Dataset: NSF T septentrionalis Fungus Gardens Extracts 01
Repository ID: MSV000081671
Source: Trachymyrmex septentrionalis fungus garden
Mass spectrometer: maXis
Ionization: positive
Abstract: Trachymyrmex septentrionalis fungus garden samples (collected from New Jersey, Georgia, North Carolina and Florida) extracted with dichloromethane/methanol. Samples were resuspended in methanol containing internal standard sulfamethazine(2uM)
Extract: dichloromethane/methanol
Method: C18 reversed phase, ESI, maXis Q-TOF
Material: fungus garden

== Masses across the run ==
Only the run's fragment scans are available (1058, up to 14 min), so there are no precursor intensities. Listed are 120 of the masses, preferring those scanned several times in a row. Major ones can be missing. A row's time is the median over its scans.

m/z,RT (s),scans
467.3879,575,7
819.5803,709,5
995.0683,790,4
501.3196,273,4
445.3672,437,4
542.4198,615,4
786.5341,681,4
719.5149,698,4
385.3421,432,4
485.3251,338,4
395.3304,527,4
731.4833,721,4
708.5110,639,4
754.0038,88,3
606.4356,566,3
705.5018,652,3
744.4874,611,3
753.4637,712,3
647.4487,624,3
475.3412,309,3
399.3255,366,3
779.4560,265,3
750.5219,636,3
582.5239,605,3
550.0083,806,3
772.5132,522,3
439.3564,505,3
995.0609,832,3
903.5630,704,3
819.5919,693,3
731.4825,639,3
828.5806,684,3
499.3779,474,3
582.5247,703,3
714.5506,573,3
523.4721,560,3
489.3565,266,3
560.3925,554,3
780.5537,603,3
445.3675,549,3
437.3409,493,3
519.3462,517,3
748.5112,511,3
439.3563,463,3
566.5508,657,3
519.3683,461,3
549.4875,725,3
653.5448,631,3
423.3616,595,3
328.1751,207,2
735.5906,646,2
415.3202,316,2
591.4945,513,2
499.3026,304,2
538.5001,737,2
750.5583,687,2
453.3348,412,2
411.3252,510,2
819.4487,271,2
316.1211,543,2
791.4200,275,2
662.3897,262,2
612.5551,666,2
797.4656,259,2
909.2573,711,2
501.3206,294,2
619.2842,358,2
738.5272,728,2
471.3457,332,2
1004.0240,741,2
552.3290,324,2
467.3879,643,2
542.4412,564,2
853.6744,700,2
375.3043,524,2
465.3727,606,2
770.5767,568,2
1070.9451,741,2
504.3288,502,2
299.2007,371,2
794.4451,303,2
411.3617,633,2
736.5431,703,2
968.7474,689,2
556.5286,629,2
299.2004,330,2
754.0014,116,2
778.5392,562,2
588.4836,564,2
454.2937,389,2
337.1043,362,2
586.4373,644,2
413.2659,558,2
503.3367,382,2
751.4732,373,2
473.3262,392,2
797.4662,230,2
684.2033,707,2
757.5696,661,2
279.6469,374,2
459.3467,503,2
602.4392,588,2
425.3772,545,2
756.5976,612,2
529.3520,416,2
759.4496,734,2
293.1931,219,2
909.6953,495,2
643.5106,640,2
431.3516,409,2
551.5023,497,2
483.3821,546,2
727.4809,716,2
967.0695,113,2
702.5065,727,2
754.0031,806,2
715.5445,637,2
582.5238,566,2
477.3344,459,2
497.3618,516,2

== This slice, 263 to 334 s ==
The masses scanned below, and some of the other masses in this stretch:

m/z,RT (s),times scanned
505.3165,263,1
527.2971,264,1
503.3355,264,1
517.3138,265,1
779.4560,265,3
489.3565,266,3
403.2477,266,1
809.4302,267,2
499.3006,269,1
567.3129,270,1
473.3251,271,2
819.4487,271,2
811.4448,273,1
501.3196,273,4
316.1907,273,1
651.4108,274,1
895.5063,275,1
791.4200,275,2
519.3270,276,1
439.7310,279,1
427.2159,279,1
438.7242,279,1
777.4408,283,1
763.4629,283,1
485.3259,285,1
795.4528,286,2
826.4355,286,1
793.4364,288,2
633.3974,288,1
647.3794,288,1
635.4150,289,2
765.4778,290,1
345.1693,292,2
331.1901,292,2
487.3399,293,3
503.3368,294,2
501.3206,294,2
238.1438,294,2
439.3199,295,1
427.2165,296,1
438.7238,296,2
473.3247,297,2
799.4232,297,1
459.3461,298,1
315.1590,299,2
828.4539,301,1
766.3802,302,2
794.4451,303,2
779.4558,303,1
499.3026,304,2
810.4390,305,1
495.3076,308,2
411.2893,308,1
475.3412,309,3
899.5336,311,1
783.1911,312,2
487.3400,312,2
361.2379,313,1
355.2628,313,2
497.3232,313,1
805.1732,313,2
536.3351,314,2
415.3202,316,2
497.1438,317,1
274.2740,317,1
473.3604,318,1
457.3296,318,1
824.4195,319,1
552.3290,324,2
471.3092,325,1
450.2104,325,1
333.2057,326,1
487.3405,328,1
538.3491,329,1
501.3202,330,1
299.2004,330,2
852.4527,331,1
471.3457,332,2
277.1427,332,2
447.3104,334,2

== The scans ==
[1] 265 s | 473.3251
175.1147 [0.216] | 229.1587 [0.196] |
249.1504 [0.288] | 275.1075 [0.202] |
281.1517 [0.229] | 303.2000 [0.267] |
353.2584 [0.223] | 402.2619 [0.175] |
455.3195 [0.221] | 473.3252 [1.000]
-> Tentative composition C29H45O5+. Much of the strong signal is not assigned to this ion.

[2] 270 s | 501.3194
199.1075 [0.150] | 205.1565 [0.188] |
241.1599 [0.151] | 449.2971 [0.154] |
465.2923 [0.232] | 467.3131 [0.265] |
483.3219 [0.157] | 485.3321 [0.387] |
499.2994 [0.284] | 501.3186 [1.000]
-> Tentative composition C30H45O6+. Much of the strong signal is not assigned to this ion.

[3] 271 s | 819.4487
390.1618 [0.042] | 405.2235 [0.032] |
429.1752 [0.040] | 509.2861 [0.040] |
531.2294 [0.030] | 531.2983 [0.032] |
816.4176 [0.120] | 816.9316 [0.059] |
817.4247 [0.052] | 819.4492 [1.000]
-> Tentative composition C42H68NaO14+.

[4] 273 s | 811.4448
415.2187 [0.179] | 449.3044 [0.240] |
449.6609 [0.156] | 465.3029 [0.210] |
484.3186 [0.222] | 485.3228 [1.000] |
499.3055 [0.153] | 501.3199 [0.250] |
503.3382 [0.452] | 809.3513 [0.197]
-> Tentative composition C42H67O15+.

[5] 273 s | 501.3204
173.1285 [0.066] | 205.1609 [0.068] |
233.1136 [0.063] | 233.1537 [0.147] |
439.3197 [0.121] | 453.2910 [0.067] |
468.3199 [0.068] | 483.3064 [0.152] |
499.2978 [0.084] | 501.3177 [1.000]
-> Tentative composition C30H45O6+.

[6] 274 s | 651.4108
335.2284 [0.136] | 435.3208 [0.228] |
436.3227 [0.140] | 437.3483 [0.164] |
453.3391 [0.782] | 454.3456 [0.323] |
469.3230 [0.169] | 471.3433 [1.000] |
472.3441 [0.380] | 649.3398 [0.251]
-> Tentative composition C36H59O10+. This scan alone may not settle the call.

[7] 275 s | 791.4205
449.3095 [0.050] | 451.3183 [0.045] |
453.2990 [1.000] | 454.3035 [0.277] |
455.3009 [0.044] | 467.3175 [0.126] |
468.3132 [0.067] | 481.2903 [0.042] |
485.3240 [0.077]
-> Tentative composition C42H63O14+. (p = 0.57).
Assigned peaks:
449.3095: C23H45O8+
451.3183: C30H43O3+
453.2990: C29H41O4+
485.3240: C30H45O5+

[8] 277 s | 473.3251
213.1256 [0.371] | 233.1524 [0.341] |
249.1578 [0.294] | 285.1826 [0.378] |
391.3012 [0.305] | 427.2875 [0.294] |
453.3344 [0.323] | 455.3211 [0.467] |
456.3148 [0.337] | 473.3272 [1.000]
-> Tentative composition C29H45O5+. This scan alone may not settle the call. Much of the strong signal is not assigned to this ion.

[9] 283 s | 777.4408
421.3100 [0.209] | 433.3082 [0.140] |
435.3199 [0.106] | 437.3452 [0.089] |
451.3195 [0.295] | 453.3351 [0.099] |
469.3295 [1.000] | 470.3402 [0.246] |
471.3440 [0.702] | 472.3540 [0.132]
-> Tentative composition C42H65O13+. (p = 0.88).
Assigned peaks:
421.3100: C29H41O2+
433.3082: C30H41O2+
437.3452: C23H49O7+
451.3195: C30H43O3+
453.3351: C30H45O3+
469.3295: C30H45O4+
470.3402: C30H46O4+•
472.3540: C30H48O4+•

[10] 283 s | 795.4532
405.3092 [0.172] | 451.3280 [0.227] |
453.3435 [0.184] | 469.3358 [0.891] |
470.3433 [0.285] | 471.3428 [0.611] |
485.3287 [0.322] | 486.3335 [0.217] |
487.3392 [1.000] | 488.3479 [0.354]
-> Ion C42H67O14+, likely [M+H]+ of C42H66O14; structure open. This scan alone may not settle the call. (p = 0.82).
Assigned peaks:
451.3280: C23H47O8+
453.3435: C23H49O8+
469.3358: C23H49O9+
486.3335: C30H46O5+•
487.3392: C30H47O5+
488.3479: C30H48O5+•

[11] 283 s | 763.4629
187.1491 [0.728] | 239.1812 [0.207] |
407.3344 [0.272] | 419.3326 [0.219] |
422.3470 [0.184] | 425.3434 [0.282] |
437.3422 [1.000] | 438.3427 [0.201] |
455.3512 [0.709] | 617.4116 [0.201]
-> Composition C42H67O12+; not identified further.

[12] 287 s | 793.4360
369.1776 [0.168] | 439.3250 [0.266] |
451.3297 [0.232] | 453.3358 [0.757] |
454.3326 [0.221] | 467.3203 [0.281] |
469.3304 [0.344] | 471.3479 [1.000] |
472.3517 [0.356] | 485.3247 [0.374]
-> Tentative composition C42H65O14+. (p = 0.81).
Assigned peaks:
439.3250: C22H47O8+
453.3358: C30H45O3+
467.3203: C23H47O9+
469.3304: C30H45O4+
471.3479: C30H47O4+
485.3247: C30H45O5+

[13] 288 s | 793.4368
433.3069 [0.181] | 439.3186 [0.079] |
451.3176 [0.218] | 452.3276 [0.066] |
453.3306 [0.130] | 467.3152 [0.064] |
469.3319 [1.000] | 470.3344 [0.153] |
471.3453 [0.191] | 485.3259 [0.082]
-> Tentative composition C42H65O14+. This scan alone may not settle the call. (p = 0.80).
Assigned peaks:
439.3186: C29H43O3+
467.3152: C30H43O4+
469.3319: C30H45O4+
471.3453: C30H47O4+
485.3259: C30H45O5+

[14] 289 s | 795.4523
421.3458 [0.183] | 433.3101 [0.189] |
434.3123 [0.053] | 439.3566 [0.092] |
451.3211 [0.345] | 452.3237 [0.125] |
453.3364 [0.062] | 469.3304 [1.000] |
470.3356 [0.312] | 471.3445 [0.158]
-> Ion C42H67O14+, likely [M+H]+ of C42H66O14; structure open. (p = 0.86).
Assigned peaks:
421.3458: C30H45O+
433.3101: C30H41O2+
439.3566: C30H47O2+
451.3211: C30H43O3+
453.3364: C30H45O3+
469.3304: C30H45O4+
471.3445: C30H47O4+

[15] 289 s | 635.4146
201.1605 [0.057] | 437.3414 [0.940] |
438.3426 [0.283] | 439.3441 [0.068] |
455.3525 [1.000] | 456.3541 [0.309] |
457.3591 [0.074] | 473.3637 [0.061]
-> Composition C36H59O9+; not identified further. (p = 0.99).
Assigned peaks:
437.3414: C30H45O2+
455.3525: C30H47O3+
473.3637: C30H49O4+

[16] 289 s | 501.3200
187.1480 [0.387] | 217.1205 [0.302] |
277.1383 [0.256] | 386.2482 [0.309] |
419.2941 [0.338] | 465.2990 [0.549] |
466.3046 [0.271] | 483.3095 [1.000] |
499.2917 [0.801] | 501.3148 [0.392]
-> Tentative composition C30H45O6+.

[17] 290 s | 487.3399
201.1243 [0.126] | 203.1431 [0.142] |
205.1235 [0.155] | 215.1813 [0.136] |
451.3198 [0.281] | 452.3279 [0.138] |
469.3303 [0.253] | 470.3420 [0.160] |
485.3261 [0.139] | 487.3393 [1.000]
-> Tentative composition C30H47O5+.

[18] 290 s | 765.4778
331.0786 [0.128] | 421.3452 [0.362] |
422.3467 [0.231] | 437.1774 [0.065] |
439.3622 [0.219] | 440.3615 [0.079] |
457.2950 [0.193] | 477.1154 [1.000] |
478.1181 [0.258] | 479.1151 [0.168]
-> Tentative composition C42H69O12+. Much of the strong signal is not assigned to this ion.

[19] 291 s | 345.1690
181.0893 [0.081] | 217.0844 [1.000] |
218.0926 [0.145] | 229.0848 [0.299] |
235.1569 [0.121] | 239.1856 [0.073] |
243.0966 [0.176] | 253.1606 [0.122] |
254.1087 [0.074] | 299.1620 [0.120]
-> Composition C20H25O5+; not identified further.

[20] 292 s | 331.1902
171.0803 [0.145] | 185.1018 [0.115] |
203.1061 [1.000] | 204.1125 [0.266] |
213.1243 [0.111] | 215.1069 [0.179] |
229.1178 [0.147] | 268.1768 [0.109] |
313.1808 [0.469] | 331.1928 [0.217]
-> Ion C20H27O4+, likely [M+H]+ of C20H26O4; structure open. This scan alone may not settle the call. (p = 0.76).
Assigned peaks:
171.0803: C12H11O+
203.1061: C13H15O2+
215.1069: C14H15O2+
313.1808: C20H25O3+
331.1928: C20H27O4+ precursor
Structure candidates for C20H26O4 [M+H]+, most likely first:
16% 15-Hydroxy-7-oxodehydroabietic acid, CC(C)(O)c1ccc2c(c1)C(=O)CC1C(C)(C(=O)O)CCCC21C
84% something else

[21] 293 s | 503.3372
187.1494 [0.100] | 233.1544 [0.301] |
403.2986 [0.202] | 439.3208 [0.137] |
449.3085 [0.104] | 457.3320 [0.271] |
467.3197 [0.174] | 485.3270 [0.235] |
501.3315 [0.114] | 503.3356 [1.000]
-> Tentative composition C30H47O6+.

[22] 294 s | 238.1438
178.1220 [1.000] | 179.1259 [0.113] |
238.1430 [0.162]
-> Ion C13H20NO3+, likely [M+H]+ of C13H19NO3; structure open. This scan alone may not settle the call. (p = 0.83).
Assigned peaks:
178.1220: C11H16NO+
238.1430: C13H20NO3+ precursor

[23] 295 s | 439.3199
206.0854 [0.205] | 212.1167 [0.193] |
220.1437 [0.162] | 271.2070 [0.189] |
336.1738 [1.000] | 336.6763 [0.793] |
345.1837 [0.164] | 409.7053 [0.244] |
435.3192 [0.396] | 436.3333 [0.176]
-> Tentative composition C29H43O3+. Possibly formed in the source. Much of the strong signal is not assigned to this ion.

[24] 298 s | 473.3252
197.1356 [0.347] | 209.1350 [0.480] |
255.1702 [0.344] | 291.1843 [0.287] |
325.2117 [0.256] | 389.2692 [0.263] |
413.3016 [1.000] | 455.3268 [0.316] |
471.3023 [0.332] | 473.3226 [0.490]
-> Tentative composition C29H45O5+. This scan alone may not settle the call. Much of the strong signal is not assigned to this ion.

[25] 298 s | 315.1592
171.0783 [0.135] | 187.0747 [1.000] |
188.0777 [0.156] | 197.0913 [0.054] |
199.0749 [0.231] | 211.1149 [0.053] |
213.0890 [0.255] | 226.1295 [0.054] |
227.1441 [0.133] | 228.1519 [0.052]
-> Ion C19H23O4+, likely [M+H]+ of C19H22O4; structure open. (p = 0.73).
Assigned peaks:
187.0747: C12H11O2+
199.0749: C13H11O2+

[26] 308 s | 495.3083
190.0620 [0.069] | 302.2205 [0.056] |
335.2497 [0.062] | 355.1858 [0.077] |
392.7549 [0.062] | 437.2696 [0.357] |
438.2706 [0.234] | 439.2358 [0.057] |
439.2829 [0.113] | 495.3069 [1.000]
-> Tentative composition C29H44NaO5+. This ion alone may not settle the call.

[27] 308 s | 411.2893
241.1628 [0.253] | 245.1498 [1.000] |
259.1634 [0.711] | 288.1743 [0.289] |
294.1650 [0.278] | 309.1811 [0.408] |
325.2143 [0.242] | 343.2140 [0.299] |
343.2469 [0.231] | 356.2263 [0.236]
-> Tentative composition C27H39O3+. Much of the strong signal is not assigned to this ion.

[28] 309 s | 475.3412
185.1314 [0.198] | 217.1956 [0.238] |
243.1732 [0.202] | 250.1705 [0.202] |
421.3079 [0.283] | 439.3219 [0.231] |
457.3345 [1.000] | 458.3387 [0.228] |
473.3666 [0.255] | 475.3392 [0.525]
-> Tentative composition C29H47O5+.

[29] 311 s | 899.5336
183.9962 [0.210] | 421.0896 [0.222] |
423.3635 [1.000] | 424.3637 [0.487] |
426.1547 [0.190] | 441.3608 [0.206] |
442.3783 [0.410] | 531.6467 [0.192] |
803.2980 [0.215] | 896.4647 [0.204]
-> Tentative composition C47H79O16+.

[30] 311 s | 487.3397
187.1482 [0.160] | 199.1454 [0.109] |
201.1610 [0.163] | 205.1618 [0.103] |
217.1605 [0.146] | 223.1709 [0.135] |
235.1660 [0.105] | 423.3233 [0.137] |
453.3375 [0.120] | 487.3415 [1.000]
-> Composition C30H47O5+; not identified further. This scan alone may not settle the call.

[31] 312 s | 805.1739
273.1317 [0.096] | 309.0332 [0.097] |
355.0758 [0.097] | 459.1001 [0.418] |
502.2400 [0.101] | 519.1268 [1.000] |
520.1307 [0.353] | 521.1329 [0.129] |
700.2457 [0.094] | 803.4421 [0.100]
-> Tentative composition C41H34NaO16+. (p = 0.75)

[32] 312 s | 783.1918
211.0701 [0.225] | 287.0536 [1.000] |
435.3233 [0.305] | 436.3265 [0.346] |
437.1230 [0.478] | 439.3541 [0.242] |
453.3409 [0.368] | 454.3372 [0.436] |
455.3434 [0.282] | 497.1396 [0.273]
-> Tentative composition C41H35O16+. This ion alone may not settle the call. Much of the strong signal is not assigned to this ion.

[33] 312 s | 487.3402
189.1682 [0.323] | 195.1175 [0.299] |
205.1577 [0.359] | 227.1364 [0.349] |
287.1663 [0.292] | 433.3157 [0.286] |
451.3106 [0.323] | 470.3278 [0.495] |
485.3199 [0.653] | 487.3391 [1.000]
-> Composition C30H47O5+; not identified further. This scan alone may not settle the call. Much of the strong signal is not assigned to this ion.

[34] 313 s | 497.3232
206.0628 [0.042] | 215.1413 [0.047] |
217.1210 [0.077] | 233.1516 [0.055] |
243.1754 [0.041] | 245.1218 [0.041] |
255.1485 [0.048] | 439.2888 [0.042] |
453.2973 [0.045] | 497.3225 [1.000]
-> Composition C29H46NaO5+; not identified further. This ion alone may not settle the call.

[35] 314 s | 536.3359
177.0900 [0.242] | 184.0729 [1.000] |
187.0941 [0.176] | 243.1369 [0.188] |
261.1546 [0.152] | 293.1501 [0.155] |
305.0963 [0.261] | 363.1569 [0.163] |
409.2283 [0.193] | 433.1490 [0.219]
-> Tentative composition C26H51NO8P+. This scan alone may not settle the call.

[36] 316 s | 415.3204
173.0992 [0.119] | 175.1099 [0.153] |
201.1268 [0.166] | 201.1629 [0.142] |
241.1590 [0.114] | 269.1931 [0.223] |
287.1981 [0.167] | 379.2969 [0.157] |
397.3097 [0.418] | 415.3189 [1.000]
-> Composition C27H43O3+; not identified further.

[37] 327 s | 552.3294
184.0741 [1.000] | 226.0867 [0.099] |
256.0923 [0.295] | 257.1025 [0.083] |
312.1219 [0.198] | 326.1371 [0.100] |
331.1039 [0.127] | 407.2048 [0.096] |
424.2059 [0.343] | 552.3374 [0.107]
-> Tentative composition C26H51NO9P+. This scan alone may not settle the call. (p = 0.76).
Assigned peaks:
184.0741: C5H15NO4P+
226.0867: C14H12NO2+
257.1025: C12H17O6+
312.1219: C11H23NO7P+
326.1371: C12H25NO7P+

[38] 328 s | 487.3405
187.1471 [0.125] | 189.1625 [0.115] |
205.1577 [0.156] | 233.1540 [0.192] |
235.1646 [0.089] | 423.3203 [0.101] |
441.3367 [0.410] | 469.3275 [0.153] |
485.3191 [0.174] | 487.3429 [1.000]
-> Composition C30H47O5+; not identified further. This scan alone may not settle the call.

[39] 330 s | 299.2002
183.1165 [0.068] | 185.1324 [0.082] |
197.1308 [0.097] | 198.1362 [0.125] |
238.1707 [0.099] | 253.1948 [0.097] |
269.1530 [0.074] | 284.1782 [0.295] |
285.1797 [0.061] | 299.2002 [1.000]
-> Composition C20H27O2+; not identified further. (p = 0.96).
Assigned peaks:
183.1165: C14H15+
185.1324: C14H17+
238.1707: C18H22+•
253.1948: C19H25+
269.1530: C18H21O2+
284.1782: C19H24O2+•
299.2002: C20H27O2+ precursor

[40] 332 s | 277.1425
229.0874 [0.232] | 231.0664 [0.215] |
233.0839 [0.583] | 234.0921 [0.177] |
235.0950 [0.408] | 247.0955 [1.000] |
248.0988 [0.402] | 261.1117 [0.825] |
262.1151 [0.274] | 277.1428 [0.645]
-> Tentative composition C16H21O4+.

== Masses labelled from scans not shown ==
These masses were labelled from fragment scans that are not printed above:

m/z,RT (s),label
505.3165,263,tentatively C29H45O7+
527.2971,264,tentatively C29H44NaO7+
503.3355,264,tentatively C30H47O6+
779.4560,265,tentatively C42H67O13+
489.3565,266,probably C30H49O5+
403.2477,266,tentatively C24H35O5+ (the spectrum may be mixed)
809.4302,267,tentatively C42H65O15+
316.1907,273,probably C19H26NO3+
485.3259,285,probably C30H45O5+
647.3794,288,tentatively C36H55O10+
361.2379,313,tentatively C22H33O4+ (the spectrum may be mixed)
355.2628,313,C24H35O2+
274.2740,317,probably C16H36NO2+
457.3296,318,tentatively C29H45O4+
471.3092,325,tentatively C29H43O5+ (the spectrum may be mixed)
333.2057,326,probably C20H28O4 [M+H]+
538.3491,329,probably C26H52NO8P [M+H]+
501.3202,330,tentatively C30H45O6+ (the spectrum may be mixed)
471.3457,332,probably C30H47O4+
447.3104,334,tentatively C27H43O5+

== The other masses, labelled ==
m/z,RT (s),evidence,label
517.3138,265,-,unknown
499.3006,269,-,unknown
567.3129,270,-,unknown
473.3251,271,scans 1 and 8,tentatively C29H45O5+ (the spectrum may be mixed)
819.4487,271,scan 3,tentatively C42H68NaO14+
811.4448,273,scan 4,tentatively C42H67O15+
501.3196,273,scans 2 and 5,tentatively C30H45O6+ (the spectrum may be mixed)
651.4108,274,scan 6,tentatively C36H59O10+
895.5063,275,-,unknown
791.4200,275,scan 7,tentatively C42H63O14+
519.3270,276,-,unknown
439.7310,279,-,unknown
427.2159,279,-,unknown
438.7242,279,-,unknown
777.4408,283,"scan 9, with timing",probably [M+H-H2O]+ of the molecule that gives 795.4528 (C42H66O14)
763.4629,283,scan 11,probably C42H67O12+
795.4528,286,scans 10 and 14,probably C42H66O14 [M+H]+
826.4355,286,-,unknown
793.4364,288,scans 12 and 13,tentatively C42H65O14+
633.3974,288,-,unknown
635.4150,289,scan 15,C36H59O9+
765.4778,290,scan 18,tentatively C42H69O12+ (the spectrum may be mixed)
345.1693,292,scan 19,probably C20H25O5+
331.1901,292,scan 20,probably C20H26O4 [M+H]+
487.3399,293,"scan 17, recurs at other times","tentatively C30H47O5+ (perhaps background, or a peak's tail)"
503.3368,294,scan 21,tentatively C30H47O6+
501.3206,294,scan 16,tentatively C30H45O6+
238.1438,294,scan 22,probably C13H19NO3 [M+H]+
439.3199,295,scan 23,tentatively C29H43O3+ (the spectrum may be mixed)
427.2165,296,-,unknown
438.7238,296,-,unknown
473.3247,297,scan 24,tentatively C29H45O5+ (the spectrum may be mixed)
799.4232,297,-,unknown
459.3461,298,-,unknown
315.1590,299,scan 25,probably C19H22O4 [M+H]+
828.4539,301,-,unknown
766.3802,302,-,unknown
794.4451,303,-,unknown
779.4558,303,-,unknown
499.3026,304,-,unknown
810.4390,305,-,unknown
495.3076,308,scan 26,tentatively C29H44NaO5+
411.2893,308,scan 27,tentatively C27H39O3+ (the spectrum may be mixed)
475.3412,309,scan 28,tentatively C29H47O5+
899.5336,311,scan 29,tentatively C47H79O16+
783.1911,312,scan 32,tentatively C41H35O16+ (the spectrum may be mixed)
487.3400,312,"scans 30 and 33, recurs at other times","probably C30H47O5+ (perhaps background, or a peak's tail)"
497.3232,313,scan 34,probably C29H46NaO5+
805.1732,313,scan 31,tentatively C41H34NaO16+
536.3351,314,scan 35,tentatively C26H51NO8P+
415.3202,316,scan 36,probably C27H43O3+
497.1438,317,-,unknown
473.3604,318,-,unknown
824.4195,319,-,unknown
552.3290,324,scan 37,tentatively C26H51NO9P+
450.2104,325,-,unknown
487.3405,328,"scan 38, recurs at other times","probably C30H47O5+ (perhaps background, or a peak's tail)"
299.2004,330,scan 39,C20H27O2+
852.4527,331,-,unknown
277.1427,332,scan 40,tentatively C16H21O4+

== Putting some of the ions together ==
- At 286 s, 2 masses probably come from one molecule, C42H66O14: 795.4528 [M+H]+ and 777.4408 [M+H-H2O]+.